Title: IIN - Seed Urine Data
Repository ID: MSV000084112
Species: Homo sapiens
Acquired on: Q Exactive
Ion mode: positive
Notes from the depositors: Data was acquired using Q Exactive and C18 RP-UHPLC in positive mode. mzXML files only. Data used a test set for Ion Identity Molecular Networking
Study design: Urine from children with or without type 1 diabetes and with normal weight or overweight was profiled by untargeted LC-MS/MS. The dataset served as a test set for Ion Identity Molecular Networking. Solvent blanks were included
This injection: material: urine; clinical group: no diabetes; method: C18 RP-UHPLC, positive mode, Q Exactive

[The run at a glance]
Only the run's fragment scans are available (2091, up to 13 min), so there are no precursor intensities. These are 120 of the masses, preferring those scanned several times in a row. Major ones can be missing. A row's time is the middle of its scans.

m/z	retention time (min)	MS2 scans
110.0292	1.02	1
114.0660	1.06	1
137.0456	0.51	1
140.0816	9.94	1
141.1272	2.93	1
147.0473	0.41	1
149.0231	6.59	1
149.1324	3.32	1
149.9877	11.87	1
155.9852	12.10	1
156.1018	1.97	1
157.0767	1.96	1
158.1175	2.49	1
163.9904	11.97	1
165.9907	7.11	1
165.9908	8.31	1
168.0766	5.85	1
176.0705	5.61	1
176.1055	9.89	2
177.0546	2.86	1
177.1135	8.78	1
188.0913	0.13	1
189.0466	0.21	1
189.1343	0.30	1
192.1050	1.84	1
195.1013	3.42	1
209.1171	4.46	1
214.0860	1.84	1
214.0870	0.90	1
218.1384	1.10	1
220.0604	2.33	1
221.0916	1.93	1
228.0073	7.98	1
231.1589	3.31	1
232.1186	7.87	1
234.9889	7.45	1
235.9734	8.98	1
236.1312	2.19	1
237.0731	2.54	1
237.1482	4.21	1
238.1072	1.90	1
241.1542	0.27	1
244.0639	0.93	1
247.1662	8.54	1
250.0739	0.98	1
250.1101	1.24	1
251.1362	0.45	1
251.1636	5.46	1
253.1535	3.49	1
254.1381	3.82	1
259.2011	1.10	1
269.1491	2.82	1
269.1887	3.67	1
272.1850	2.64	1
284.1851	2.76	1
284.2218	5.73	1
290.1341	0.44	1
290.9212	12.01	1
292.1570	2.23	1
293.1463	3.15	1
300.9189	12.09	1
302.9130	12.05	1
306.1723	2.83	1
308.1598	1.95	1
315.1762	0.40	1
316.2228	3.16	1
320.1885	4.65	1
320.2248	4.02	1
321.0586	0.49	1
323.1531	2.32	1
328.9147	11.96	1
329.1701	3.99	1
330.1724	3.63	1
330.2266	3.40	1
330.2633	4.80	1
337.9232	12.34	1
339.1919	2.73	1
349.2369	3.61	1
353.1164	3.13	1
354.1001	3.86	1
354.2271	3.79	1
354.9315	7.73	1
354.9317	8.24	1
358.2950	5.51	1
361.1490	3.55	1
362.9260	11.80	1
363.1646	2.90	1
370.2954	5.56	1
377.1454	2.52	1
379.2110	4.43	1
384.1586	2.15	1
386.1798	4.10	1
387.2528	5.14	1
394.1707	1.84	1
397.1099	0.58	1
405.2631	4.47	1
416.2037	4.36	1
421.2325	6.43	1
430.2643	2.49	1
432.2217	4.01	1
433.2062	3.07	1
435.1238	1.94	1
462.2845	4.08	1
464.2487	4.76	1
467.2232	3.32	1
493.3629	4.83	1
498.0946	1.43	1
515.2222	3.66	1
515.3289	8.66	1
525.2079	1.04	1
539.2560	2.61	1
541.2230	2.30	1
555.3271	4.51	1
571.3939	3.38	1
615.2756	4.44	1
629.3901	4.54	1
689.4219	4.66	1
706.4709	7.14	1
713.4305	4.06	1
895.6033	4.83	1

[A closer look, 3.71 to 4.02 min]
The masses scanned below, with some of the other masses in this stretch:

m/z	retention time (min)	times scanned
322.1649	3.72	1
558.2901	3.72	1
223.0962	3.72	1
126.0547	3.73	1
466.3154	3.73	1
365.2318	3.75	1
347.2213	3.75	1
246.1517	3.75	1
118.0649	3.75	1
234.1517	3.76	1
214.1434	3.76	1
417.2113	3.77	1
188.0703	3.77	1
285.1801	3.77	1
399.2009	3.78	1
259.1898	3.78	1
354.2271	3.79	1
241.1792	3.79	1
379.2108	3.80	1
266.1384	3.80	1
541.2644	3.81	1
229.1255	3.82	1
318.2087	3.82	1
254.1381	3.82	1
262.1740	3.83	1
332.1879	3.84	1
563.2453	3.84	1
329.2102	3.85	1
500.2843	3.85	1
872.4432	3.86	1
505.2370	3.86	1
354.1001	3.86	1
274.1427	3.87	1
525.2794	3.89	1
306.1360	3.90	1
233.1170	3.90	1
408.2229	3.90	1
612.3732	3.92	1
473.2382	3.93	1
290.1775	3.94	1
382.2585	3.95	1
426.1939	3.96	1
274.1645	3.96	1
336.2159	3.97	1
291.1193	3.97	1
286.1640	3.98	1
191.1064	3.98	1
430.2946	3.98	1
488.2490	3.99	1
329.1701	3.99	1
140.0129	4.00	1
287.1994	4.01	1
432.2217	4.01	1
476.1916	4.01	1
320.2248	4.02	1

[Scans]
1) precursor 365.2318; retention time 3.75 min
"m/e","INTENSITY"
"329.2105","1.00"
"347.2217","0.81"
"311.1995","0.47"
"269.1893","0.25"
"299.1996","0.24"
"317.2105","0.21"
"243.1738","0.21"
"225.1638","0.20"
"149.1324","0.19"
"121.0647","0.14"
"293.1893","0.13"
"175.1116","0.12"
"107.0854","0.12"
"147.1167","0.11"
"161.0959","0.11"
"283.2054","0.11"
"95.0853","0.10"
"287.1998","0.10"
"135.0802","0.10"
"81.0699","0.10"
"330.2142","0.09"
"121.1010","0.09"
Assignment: Composition C21H33O5+; not identified further. Estimated probability 1.00. Likely class: Steroids and steroid derivatives.
Assigned peaks: 347.2217 C21H31O4+; 329.2105 C21H29O3+; 317.2105 C20H29O3+; 311.1995 C21H27O2+; 299.1996 C20H27O2+; 293.1893 C21H25O+; 287.1998 C19H27O2+; 283.2054 C20H27O+; 269.1893 C19H25O+; 243.1738 C17H23O+; 175.1116 C12H15O+; 161.0959 C11H13O+; 149.1324 C11H17+; 147.1167 C11H15+; 135.0802 C9H11O+; 121.1010 C9H13+; 121.0647 C8H9O+; 107.0854 C8H11+; 95.0853 C7H11+; 81.0699 C6H9+

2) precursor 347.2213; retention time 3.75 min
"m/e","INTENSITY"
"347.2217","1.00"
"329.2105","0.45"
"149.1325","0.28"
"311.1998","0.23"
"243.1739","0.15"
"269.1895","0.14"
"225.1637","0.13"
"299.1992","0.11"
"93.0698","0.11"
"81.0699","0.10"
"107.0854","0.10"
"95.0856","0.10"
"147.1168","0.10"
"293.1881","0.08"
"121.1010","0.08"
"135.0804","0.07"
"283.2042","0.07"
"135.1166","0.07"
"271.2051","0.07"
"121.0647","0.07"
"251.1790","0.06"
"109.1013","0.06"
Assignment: Composition C21H31O4+; not identified further. Estimated probability 1.00. Likely class: Steroids and steroid derivatives.
Assigned peaks: 347.2217 C21H31O4+ precursor; 329.2105 C21H29O3+; 311.1998 C21H27O2+; 299.1992 C20H27O2+; 283.2042 C20H27O+; 271.2051 C19H27O+; 269.1895 C19H25O+; 251.1790 C19H23+; 243.1739 C17H23O+; 225.1637 C17H21+; 149.1325 C11H17+; 147.1168 C11H15+; 135.1166 C10H15+; 135.0804 C9H11O+; 121.1010 C9H13+; 121.0647 C8H9O+; 109.1013 C8H13+; 107.0854 C8H11+; 95.0856 C7H11+; 93.0698 C7H9+; 81.0699 C6H9+

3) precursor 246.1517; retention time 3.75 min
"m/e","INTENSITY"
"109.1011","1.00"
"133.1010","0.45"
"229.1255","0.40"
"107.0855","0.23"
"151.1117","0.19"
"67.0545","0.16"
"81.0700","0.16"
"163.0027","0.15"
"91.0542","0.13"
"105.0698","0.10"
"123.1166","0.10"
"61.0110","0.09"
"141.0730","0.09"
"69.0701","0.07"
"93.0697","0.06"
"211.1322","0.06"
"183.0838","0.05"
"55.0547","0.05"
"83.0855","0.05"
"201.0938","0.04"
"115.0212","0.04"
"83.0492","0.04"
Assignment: Composition C12H24NO2S+; not identified further. Estimated probability 0.97.
Assigned peaks: 229.1255 C12H21O2S+; 201.0938 C10H17O2S+; 183.0838 C10H15OS+; 151.1117 C10H15O+; 141.0730 C8H13S+; 133.1010 C10H13+; 123.1166 C9H15+; 109.1011 C8H13+; 107.0855 C8H11+; 105.0698 C8H9+; 93.0697 C7H9+; 91.0542 C7H7+; 83.0855 C6H11+; 81.0700 C6H9+; 69.0701 C5H9+; 67.0545 C5H7+; 61.0110 C2H5S+; 55.0547 C4H7+

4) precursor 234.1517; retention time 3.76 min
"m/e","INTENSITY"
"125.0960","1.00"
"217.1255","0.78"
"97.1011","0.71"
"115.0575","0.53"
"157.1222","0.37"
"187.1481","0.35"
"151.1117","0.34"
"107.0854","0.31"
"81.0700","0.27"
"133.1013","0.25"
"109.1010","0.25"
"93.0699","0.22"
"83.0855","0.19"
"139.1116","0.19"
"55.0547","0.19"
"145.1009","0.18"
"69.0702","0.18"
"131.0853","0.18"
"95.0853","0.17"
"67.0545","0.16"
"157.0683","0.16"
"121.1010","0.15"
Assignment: Ion C11H24NO2S+, likely [M+NH4]+ of C11H20O2S; structure open. Estimated probability 0.74.
Assigned peaks: 217.1255 C11H21O2S+; 157.1222 C9H17O2+; 157.0683 C8H13OS+; 151.1117 C10H15O+; 139.1116 C9H15O+; 133.1013 C10H13+; 125.0960 C8H13O+; 121.1010 C9H13+; 115.0575 C6H11S+; 109.1010 C8H13+; 107.0854 C8H11+; 97.1011 C7H13+; 95.0853 C7H11+; 93.0699 C7H9+; 83.0855 C6H11+; 81.0700 C6H9+; 69.0702 C5H9+; 67.0545 C5H7+; 55.0547 C4H7+

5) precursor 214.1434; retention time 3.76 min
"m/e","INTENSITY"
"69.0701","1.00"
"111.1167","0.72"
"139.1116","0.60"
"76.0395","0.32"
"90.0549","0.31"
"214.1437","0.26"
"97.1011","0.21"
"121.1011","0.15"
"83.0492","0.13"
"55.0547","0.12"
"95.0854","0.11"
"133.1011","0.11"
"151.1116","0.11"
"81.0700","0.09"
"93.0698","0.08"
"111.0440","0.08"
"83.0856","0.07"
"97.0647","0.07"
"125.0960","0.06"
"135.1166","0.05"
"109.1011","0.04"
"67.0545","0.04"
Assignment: Composition C11H20NO3+; not identified further. Estimated probability 1.00. Likely class: Carboxylic acids and derivatives.
Assigned peaks: 214.1437 C11H20NO3+ precursor; 151.1116 C10H15O+; 139.1116 C9H15O+; 135.1166 C10H15+; 133.1011 C10H13+; 125.0960 C8H13O+; 121.1011 C9H13+; 111.1167 C8H15+; 111.0440 C6H7O2+; 109.1011 C8H13+; 97.1011 C7H13+; 97.0647 C6H9O+; 95.0854 C7H11+; 93.0698 C7H9+; 90.0549 C3H8NO2+; 83.0856 C6H11+; 83.0492 C5H7O+; 81.0700 C6H9+; 76.0395 C2H6NO2+; 69.0701 C5H9+; 55.0547 C4H7+

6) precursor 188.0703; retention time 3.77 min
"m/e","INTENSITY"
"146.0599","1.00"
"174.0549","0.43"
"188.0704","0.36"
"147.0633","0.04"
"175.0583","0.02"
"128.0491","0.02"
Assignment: Composition C11H10NO2+; not identified further. Estimated probability 1.00.
Assigned peaks: 188.0704 C11H10NO2+ precursor; 174.0549 C10H8NO2+; 146.0599 C9H8NO+

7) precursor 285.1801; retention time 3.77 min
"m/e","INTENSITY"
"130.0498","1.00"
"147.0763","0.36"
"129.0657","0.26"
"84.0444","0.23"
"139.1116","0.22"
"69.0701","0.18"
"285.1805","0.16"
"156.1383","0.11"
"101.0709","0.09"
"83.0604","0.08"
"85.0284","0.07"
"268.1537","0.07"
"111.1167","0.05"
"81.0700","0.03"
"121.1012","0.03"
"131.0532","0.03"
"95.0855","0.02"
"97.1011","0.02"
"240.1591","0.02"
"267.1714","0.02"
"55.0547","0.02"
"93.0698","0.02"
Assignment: Composition C14H25N2O4+; not identified further. Estimated probability 1.00. Likely class: Carboxylic acids and derivatives.
Assigned peaks: 285.1805 C14H25N2O4+ precursor; 268.1537 C14H22NO4+; 156.1383 C9H18NO+; 147.0763 C5H11N2O3+; 139.1116 C9H15O+; 130.0498 C5H8NO3+; 129.0657 C5H9N2O2+; 111.1167 C8H15+; 101.0709 C4H9N2O+; 85.0284 C4H5O2+; 84.0444 C4H6NO+; 83.0604 C4H7N2+; 69.0701 C5H9+

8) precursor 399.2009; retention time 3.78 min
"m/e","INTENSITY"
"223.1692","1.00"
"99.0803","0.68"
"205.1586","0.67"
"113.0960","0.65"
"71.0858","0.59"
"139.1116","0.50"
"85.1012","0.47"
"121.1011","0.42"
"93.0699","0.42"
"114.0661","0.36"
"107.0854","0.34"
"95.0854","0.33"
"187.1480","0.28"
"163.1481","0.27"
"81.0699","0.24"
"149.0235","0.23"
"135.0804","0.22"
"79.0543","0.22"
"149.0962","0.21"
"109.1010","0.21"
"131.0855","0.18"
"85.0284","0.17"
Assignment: Composition C20H31O8+; not identified further. Estimated probability 0.93.
Assigned peaks: 223.1692 C14H23O2+; 205.1586 C14H21O+; 187.1480 C14H19+; 163.1481 C12H19+; 149.0962 C10H13O+; 149.0235 C8H5O3+; 139.1116 C9H15O+; 135.0804 C9H11O+; 131.0855 C10H11+; 121.1011 C9H13+; 113.0960 C7H13O+; 109.1010 C8H13+; 107.0854 C8H11+; 99.0803 C6H11O+; 95.0854 C7H11+; 93.0699 C7H9+; 85.1012 C6H13+; 85.0284 C4H5O2+; 81.0699 C6H9+; 79.0543 C6H7+; 71.0858 C5H11+

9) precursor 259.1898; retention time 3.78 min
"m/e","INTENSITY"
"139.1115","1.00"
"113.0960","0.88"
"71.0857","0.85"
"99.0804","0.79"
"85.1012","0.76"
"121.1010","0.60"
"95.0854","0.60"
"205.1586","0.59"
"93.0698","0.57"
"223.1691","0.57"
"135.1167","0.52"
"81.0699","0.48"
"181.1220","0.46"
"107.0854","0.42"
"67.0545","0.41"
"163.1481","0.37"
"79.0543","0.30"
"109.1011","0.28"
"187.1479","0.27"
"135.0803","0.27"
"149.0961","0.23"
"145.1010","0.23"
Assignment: Best formula C14H26O4 as [M+H]+; not identified further.
Assigned peaks: 223.1691 C14H23O2+; 205.1586 C14H21O+; 187.1479 C14H19+; 181.1220 C11H17O2+; 163.1481 C12H19+; 145.1010 C11H13+; 139.1115 C9H15O+; 135.1167 C10H15+; 135.0803 C9H11O+; 121.1010 C9H13+; 113.0960 C7H13O+; 109.1011 C8H13+; 107.0854 C8H11+; 99.0804 C6H11O+; 95.0854 C7H11+; 93.0698 C7H9+; 85.1012 C6H13+; 81.0699 C6H9+; 79.0543 C6H7+; 71.0857 C5H11+; 67.0545 C5H7+

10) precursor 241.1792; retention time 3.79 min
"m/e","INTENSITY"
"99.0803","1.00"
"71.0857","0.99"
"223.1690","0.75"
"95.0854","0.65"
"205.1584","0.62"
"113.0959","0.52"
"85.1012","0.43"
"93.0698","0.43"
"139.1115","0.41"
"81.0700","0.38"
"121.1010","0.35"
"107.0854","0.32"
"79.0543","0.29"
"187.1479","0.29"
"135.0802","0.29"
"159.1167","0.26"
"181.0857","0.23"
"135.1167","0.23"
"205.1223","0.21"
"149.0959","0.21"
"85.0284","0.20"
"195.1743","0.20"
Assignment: Appears at about the same time as scan 9, and the two masses fit one molecule, C14H26O4, as [M+H]+ there and [M+H-H2O]+ here. So this ion is probably C14H25O3+.
Assigned peaks: 223.1690 C14H23O2+; 205.1584 C14H21O+; 195.1743 C13H23O+; 187.1479 C14H19+; 159.1167 C12H15+; 139.1115 C9H15O+; 135.1167 C10H15+; 121.1010 C9H13+; 113.0959 C7H13O+; 107.0854 C8H11+; 99.0803 C6H11O+; 95.0854 C7H11+; 93.0698 C7H9+; 85.1012 C6H13+; 85.0284 C4H5O2+; 81.0700 C6H9+; 79.0543 C6H7+; 71.0857 C5H11+

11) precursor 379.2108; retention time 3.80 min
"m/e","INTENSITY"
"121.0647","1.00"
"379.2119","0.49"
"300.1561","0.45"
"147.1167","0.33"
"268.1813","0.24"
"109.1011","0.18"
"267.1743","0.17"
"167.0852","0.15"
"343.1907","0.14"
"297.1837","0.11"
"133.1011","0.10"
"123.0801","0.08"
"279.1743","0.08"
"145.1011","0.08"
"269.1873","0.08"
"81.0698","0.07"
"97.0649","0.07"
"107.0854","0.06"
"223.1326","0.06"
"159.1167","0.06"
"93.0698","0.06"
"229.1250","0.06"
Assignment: Ion C21H31O6+, likely [M+H]+ of C21H30O6; structure open. Estimated probability 0.75. Likely class: Steroids and steroid derivatives.
Assigned peaks: 379.2119 C21H31O6+ precursor; 343.1907 C21H27O4+; 300.1561 C15H24O6+•; 297.1837 C20H25O2+; 279.1743 C20H23O+; 268.1813 C19H24O+•; 267.1743 C19H23O+; 223.1326 C13H19O3+; 167.0852 C13H11+; 159.1167 C12H15+; 147.1167 C11H15+; 145.1011 C11H13+; 133.1011 C10H13+; 123.0801 C8H11O+; 121.0647 C8H9O+; 109.1011 C8H13+; 107.0854 C8H11+; 97.0649 C6H9O+; 93.0698 C7H9+; 81.0698 C6H9+
Structure candidates for C21H30O6 [M+H]+, most likely first: CC12CCC(=O)C=C1CCC1C2C(O)CC2(C)C1CCC2(O)C(=O)C(O)O 0.23; CC12CCC(=O)C=C1CCC1C2C(O)CC23COC(O)(CO)C2(O)CCC13 0.08; 18-hydroxycortisol, CC12CCC(=O)C=C1CCC1C2C(O)CC2(CO)C1CCC2(O)C(=O)CO 0.05; CC12CCC(=O)C=C1CCC1C2C(O)(O)CC2(C)C1CCC2(O)C(=O)CO 0.04; CC12CCC(=O)C=C1CCC1C2C(O)CC2(C)C(O)(C(=O)CO)CCC12O 0.03; other 0.57

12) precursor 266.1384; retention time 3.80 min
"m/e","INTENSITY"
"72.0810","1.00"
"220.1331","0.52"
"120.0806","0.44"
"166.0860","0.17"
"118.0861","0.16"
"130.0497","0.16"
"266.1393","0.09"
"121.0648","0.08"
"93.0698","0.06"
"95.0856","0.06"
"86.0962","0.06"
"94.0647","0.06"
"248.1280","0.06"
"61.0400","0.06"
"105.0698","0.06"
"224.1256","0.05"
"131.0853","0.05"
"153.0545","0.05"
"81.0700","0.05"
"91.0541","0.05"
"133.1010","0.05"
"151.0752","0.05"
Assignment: Composition C14H20NO4+; not identified further. Estimated probability 0.99. Likely class: Carboxylic acids and derivatives.
Assigned peaks: 266.1393 C14H20NO4+ precursor; 248.1280 C14H18NO3+; 220.1331 C13H18NO2+; 166.0860 C9H12NO2+; 153.0545 C8H9O3+; 151.0752 C9H11O2+; 133.1010 C10H13+; 131.0853 C10H11+; 130.0497 C5H8NO3+; 121.0648 C8H9O+; 120.0806 C8H10N+; 118.0861 C5H12NO2+; 105.0698 C8H9+; 95.0856 C7H11+; 94.0647 C6H8N+; 93.0698 C7H9+; 91.0541 C7H7+; 86.0962 C5H12N+; 81.0700 C6H9+; 72.0810 C4H10N+

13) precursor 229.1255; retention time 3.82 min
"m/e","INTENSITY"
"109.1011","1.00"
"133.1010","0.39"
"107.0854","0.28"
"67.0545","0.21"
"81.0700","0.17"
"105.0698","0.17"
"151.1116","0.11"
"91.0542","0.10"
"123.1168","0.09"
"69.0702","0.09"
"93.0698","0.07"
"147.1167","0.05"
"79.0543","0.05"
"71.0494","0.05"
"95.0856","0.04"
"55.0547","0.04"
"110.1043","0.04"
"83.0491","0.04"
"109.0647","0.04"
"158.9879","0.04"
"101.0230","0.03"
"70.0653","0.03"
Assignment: Composition C12H21O2S+; not identified further. Estimated probability 0.97.
Assigned peaks: 151.1116 C10H15O+; 147.1167 C11H15+; 133.1010 C10H13+; 123.1168 C9H15+; 109.1011 C8H13+; 107.0854 C8H11+; 105.0698 C8H9+; 95.0856 C7H11+; 93.0698 C7H9+; 91.0542 C7H7+; 81.0700 C6H9+; 79.0543 C6H7+; 71.0494 C4H7O+; 69.0702 C5H9+; 67.0545 C5H7+; 55.0547 C4H7+

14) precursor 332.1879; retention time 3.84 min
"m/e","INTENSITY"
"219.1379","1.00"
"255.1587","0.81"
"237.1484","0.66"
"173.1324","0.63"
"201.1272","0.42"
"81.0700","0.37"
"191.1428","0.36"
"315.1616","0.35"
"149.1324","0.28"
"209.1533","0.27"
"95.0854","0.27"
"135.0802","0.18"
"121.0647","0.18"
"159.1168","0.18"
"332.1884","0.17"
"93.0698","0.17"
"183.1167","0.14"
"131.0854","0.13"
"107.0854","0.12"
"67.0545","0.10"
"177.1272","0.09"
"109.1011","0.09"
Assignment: Composition C16H30NO4S+; not identified further. Estimated probability 0.90.
Assigned peaks: 332.1884 C16H30NO4S+ precursor; 315.1616 C16H27O4S+; 255.1587 C14H23O4+; 237.1484 C14H21O3+; 219.1379 C14H19O2+; 209.1533 C13H21O2+; 201.1272 C14H17O+; 191.1428 C13H19O+; 183.1167 C14H15+; 177.1272 C12H17O+; 173.1324 C13H17+; 159.1168 C12H15+; 149.1324 C11H17+; 135.0802 C9H11O+; 131.0854 C10H11+; 121.0647 C8H9O+; 109.1011 C8H13+; 107.0854 C8H11+; 95.0854 C7H11+; 93.0698 C7H9+; 81.0700 C6H9+; 67.0545 C5H7+

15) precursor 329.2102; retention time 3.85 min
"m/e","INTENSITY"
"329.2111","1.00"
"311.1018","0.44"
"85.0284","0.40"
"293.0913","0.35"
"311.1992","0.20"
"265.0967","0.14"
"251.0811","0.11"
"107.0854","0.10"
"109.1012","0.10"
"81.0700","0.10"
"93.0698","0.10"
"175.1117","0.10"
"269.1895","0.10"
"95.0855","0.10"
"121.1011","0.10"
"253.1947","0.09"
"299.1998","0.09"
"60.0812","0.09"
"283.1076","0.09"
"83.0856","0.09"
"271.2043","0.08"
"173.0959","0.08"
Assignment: Composition C21H29O3+; not identified further. Estimated probability 1.00.
Assigned peaks: 329.2111 C21H29O3+ precursor; 311.1992 C21H27O2+; 299.1998 C20H27O2+; 271.2043 C19H27O+; 269.1895 C19H25O+; 253.1947 C19H25+; 175.1117 C12H15O+; 173.0959 C12H13O+; 121.1011 C9H13+; 109.1012 C8H13+; 107.0854 C8H11+; 95.0855 C7H11+; 93.0698 C7H9+; 85.0284 C4H5O2+; 83.0856 C6H11+; 81.0700 C6H9+
Structure candidates, most likely first: CC12CCCC=C1CCC1C2C(=O)CC2(C)C1CCC2(O)C(=O)CO as [M+H-H2O]+ 0.07; Tetrahydrocortisone, CC12CCC(O)CC1CCC1C2C(=O)CC2(C)C1CCC2(O)C(=O)CO as [M+H-2H2O]+ 0.05; other 0.88

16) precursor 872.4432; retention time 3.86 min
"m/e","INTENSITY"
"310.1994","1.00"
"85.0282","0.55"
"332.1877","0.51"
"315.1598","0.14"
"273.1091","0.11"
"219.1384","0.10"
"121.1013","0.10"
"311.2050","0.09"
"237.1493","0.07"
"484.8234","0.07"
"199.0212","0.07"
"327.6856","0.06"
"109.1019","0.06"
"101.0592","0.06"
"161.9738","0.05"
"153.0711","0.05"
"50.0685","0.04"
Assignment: Fragments with one fitting formula: 121.1013 C9H13+, 109.1019 C8H13+, 85.0282 C4H5O2+.

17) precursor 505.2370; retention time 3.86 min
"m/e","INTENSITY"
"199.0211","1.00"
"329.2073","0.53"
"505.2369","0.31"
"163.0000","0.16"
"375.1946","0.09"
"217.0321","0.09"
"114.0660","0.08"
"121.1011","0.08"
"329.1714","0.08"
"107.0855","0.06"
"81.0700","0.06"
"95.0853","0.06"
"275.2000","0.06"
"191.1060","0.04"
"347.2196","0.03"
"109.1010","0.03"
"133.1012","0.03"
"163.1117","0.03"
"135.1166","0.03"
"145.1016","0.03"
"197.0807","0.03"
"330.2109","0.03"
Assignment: Ion C25H38NaO9+, likely [M+Na]+ of C25H38O9; structure open. Estimated probability 0.89.
Assigned peaks: 505.2369 C25H38NaO9+ precursor; 329.2073 C19H30NaO3+; 329.1714 C18H26NaO4+; 275.2000 C18H27O2+; 217.0321 C6H10NaO7+; 199.0211 C6H8NaO6+; 163.0000 C6H4NaO4+; 121.1011 C9H13+; 107.0855 C8H11+; 95.0853 C7H11+; 81.0700 C6H9+
Structure candidates for C25H38O9 [M+Na]+, most likely first: 11-beta-hydroxyandrosterone-3-glucuronide, CC12CC(O)C3C(CCC4CC(OC5OC(C(=O)O)C(O)C(O)C5O)CCC43C)C1CCC2=O 0.16; other 0.84

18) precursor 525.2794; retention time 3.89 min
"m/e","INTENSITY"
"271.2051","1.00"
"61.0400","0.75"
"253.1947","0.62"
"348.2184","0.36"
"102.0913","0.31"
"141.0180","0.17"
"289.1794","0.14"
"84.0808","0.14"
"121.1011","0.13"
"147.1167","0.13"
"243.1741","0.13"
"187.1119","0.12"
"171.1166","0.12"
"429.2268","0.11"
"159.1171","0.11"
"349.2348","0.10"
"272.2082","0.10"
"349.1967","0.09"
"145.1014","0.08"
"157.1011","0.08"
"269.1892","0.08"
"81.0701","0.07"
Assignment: Fragments with one fitting formula: 171.1166 C13H15+, 159.1171 C12H15+, 157.1011 C12H13+, 147.1167 C11H15+, 145.1014 C11H13+, 121.1011 C9H13+, 102.0913 C5H12NO+, 84.0808 C5H10N+, 81.0701 C6H9+. Formula candidates: C26H41N2O9+, score 0.36.

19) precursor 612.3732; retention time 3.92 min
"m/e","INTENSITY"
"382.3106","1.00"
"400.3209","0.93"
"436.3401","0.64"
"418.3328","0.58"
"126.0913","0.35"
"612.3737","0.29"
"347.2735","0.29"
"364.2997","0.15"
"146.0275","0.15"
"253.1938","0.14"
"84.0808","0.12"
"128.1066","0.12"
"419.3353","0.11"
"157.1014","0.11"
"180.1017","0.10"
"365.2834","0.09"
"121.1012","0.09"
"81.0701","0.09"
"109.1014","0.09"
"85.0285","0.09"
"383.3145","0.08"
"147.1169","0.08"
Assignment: Ion C32H54NO10+, likely [M+H]+ of C32H53NO10; structure open. Estimated probability 0.88. Likely class: Steroids and steroid derivatives.
Assigned peaks: 612.3737 C32H54NO10+ precursor; 436.3401 C26H46NO4+; 418.3328 C26H44NO3+; 400.3209 C26H42NO2+; 382.3106 C26H40NO+; 253.1938 C19H25+; 180.1017 C10H14NO2+; 157.1014 C12H13+; 147.1169 C11H15+; 128.1066 C7H14NO+; 126.0913 C7H12NO+; 121.1012 C9H13+; 109.1014 C8H13+; 85.0285 C4H5O2+; 84.0808 C5H10N+; 81.0701 C6H9+

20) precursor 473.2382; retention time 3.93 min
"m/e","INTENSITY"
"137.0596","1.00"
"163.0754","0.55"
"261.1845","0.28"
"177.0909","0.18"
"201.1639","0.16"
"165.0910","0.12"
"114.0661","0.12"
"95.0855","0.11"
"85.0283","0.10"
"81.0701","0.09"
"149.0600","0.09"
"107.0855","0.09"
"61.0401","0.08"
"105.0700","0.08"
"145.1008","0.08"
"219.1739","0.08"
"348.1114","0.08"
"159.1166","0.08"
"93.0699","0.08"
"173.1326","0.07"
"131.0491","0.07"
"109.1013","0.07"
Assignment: Best ion formula, uncertain: C23H37O10+. Estimated probability 0.59.
Assigned peaks: 261.1845 C17H25O2+; 219.1739 C15H23O+; 201.1639 C15H21+; 177.0909 C11H13O2+; 173.1326 C13H17+; 165.0910 C10H13O2+; 163.0754 C10H11O2+; 159.1166 C12H15+; 149.0600 C9H9O2+; 145.1008 C11H13+; 137.0596 C8H9O2+; 131.0491 C9H7O+; 109.1013 C8H13+; 107.0855 C8H11+; 105.0700 C8H9+; 95.0855 C7H11+; 93.0699 C7H9+; 85.0283 C4H5O2+; 81.0701 C6H9+

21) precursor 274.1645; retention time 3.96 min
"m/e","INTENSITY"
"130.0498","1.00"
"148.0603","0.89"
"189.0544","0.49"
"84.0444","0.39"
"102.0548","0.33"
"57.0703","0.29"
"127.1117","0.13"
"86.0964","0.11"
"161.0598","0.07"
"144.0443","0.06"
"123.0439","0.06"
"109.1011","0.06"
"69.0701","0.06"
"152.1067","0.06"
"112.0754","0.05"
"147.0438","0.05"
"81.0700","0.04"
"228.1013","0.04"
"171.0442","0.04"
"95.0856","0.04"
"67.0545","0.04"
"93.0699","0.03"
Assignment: [M+H]+ of C13H23NO5, probably Glu-C8:0, CCCCCCCC(=O)NC(CCC(=O)O)C(=O)O. Estimated probability 0.80. Likely class: Carboxylic acids and derivatives.
Assigned peaks: 161.0598 C10H9O2+; 152.1067 C9H14NO+; 148.0603 C5H10NO4+ (*NC(CCC(=O)O)C(=O)O); 147.0438 C9H7O2+; 144.0443 C9H6NO+; 130.0498 C5H8NO3+; 127.1117 C8H15O+ (*C(=O)CCCCCCC); 123.0439 C7H7O2+; 112.0754 C6H10NO+; 109.1011 C8H13+; 102.0548 C4H8NO2+; 86.0964 C5H12N+; 84.0444 C4H6NO+; 69.0701 C5H9+; 57.0703 C4H9+ (*CCCC)
Structure candidates for C13H23NO5 [M+H]+, most likely first: Glu-C8:0, CCCCCCCC(=O)NC(CCC(=O)O)C(=O)O 0.80; other 0.20

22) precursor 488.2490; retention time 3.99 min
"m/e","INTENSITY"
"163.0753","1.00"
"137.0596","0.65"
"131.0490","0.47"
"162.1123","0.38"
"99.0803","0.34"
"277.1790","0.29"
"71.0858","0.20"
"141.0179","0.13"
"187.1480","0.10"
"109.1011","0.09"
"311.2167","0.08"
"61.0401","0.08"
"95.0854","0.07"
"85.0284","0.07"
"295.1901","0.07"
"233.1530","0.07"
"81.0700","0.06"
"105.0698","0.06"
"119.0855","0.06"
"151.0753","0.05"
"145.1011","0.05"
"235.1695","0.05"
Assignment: Formula candidates: C23H38NO10+, score 0.81. Top candidate: [M+NH4]+ of C23H34O10. If C23H38NO10+: assigned product ions: 295.1901 C17H27O4+, 277.1790 C17H25O3+, 235.1695 C15H23O2+, 233.1530 C15H21O2+, 187.1480 C14H19+, 163.0753 C10H11O2+, 162.1123 C7H16NO3+, 151.0753 C9H11O2+, 145.1011 C11H13+, 141.0179 C6H5O4+, 137.0596 C8H9O2+, 131.0490 C9H7O+, 119.0855 C9H11+, 109.1011 C8H13+, 105.0698 C8H9+, 99.0803 C6H11O+, 95.0854 C7H11+, 85.0284 C4H5O2+, 81.0700 C6H9+, 71.0858 C5H11+.

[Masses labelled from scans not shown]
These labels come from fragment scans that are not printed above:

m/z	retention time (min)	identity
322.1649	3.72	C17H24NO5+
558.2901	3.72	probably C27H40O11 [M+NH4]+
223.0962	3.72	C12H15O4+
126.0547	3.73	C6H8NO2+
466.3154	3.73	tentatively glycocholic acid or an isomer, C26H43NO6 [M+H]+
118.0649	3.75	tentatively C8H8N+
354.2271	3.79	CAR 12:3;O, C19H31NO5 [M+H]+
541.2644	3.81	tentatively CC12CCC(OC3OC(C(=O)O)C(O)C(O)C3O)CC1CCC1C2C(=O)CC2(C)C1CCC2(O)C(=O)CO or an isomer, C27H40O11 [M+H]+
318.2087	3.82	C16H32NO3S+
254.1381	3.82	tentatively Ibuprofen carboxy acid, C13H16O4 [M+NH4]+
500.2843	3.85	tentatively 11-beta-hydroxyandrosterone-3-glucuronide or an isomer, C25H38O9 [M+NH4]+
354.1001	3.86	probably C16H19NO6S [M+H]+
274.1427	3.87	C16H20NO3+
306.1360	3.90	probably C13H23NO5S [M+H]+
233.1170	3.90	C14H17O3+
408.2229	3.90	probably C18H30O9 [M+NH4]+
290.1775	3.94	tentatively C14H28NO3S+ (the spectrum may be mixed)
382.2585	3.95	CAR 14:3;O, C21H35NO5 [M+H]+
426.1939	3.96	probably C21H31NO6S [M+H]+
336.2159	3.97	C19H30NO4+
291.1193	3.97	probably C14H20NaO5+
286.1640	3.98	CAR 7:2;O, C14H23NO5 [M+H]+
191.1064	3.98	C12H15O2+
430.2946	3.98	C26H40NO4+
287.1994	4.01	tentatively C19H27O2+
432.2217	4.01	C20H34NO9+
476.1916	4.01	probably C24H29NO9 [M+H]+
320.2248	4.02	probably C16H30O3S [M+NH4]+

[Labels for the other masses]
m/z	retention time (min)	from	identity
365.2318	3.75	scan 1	C21H33O5+
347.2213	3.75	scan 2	C21H31O4+
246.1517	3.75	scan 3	C12H24NO2S+
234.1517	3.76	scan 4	probably C11H20O2S [M+NH4]+
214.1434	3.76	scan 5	C11H20NO3+
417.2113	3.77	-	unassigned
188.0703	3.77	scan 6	C11H10NO2+
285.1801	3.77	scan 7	C14H25N2O4+
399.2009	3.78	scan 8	C20H31O8+
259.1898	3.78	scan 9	probably C14H26O4 [M+H]+
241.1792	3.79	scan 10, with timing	probably [M+H-H2O]+ of the molecule that gives 259.1898 (C14H26O4)
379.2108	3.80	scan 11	probably C21H30O6 [M+H]+
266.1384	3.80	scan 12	C14H20NO4+
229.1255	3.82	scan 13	C12H21O2S+
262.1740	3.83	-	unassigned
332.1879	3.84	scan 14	C16H30NO4S+
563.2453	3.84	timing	probably [M+Na]+ of the molecule that gives 541.2644 (C27H40O11)
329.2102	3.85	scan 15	C21H29O3+
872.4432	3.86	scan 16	unassigned
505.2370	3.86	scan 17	probably C25H38O9 [M+Na]+
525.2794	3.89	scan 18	unassigned
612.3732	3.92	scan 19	probably C32H53NO10 [M+H]+
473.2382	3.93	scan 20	tentatively C23H37O10+
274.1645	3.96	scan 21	likely Glu-C8:0, C13H23NO5 [M+H]+
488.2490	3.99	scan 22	unassigned
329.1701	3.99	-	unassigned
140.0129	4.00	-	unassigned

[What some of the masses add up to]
- At 3.78 min, 2 masses probably come from one molecule, C14H26O4: 259.1898 [M+H]+ and 241.1792 [M+H-H2O]+.
- At 3.81 min, 2 masses probably come from one molecule, tentatively CC12CCC(OC3OC(C(=O)O)C(O)C(O)C3O)CC1CCC1C2C(=O)CC2(C)C1CCC2(O)C(=O)CO or an isomer (C27H40O11): 541.2644 [M+H]+ and 563.2453 [M+Na]+.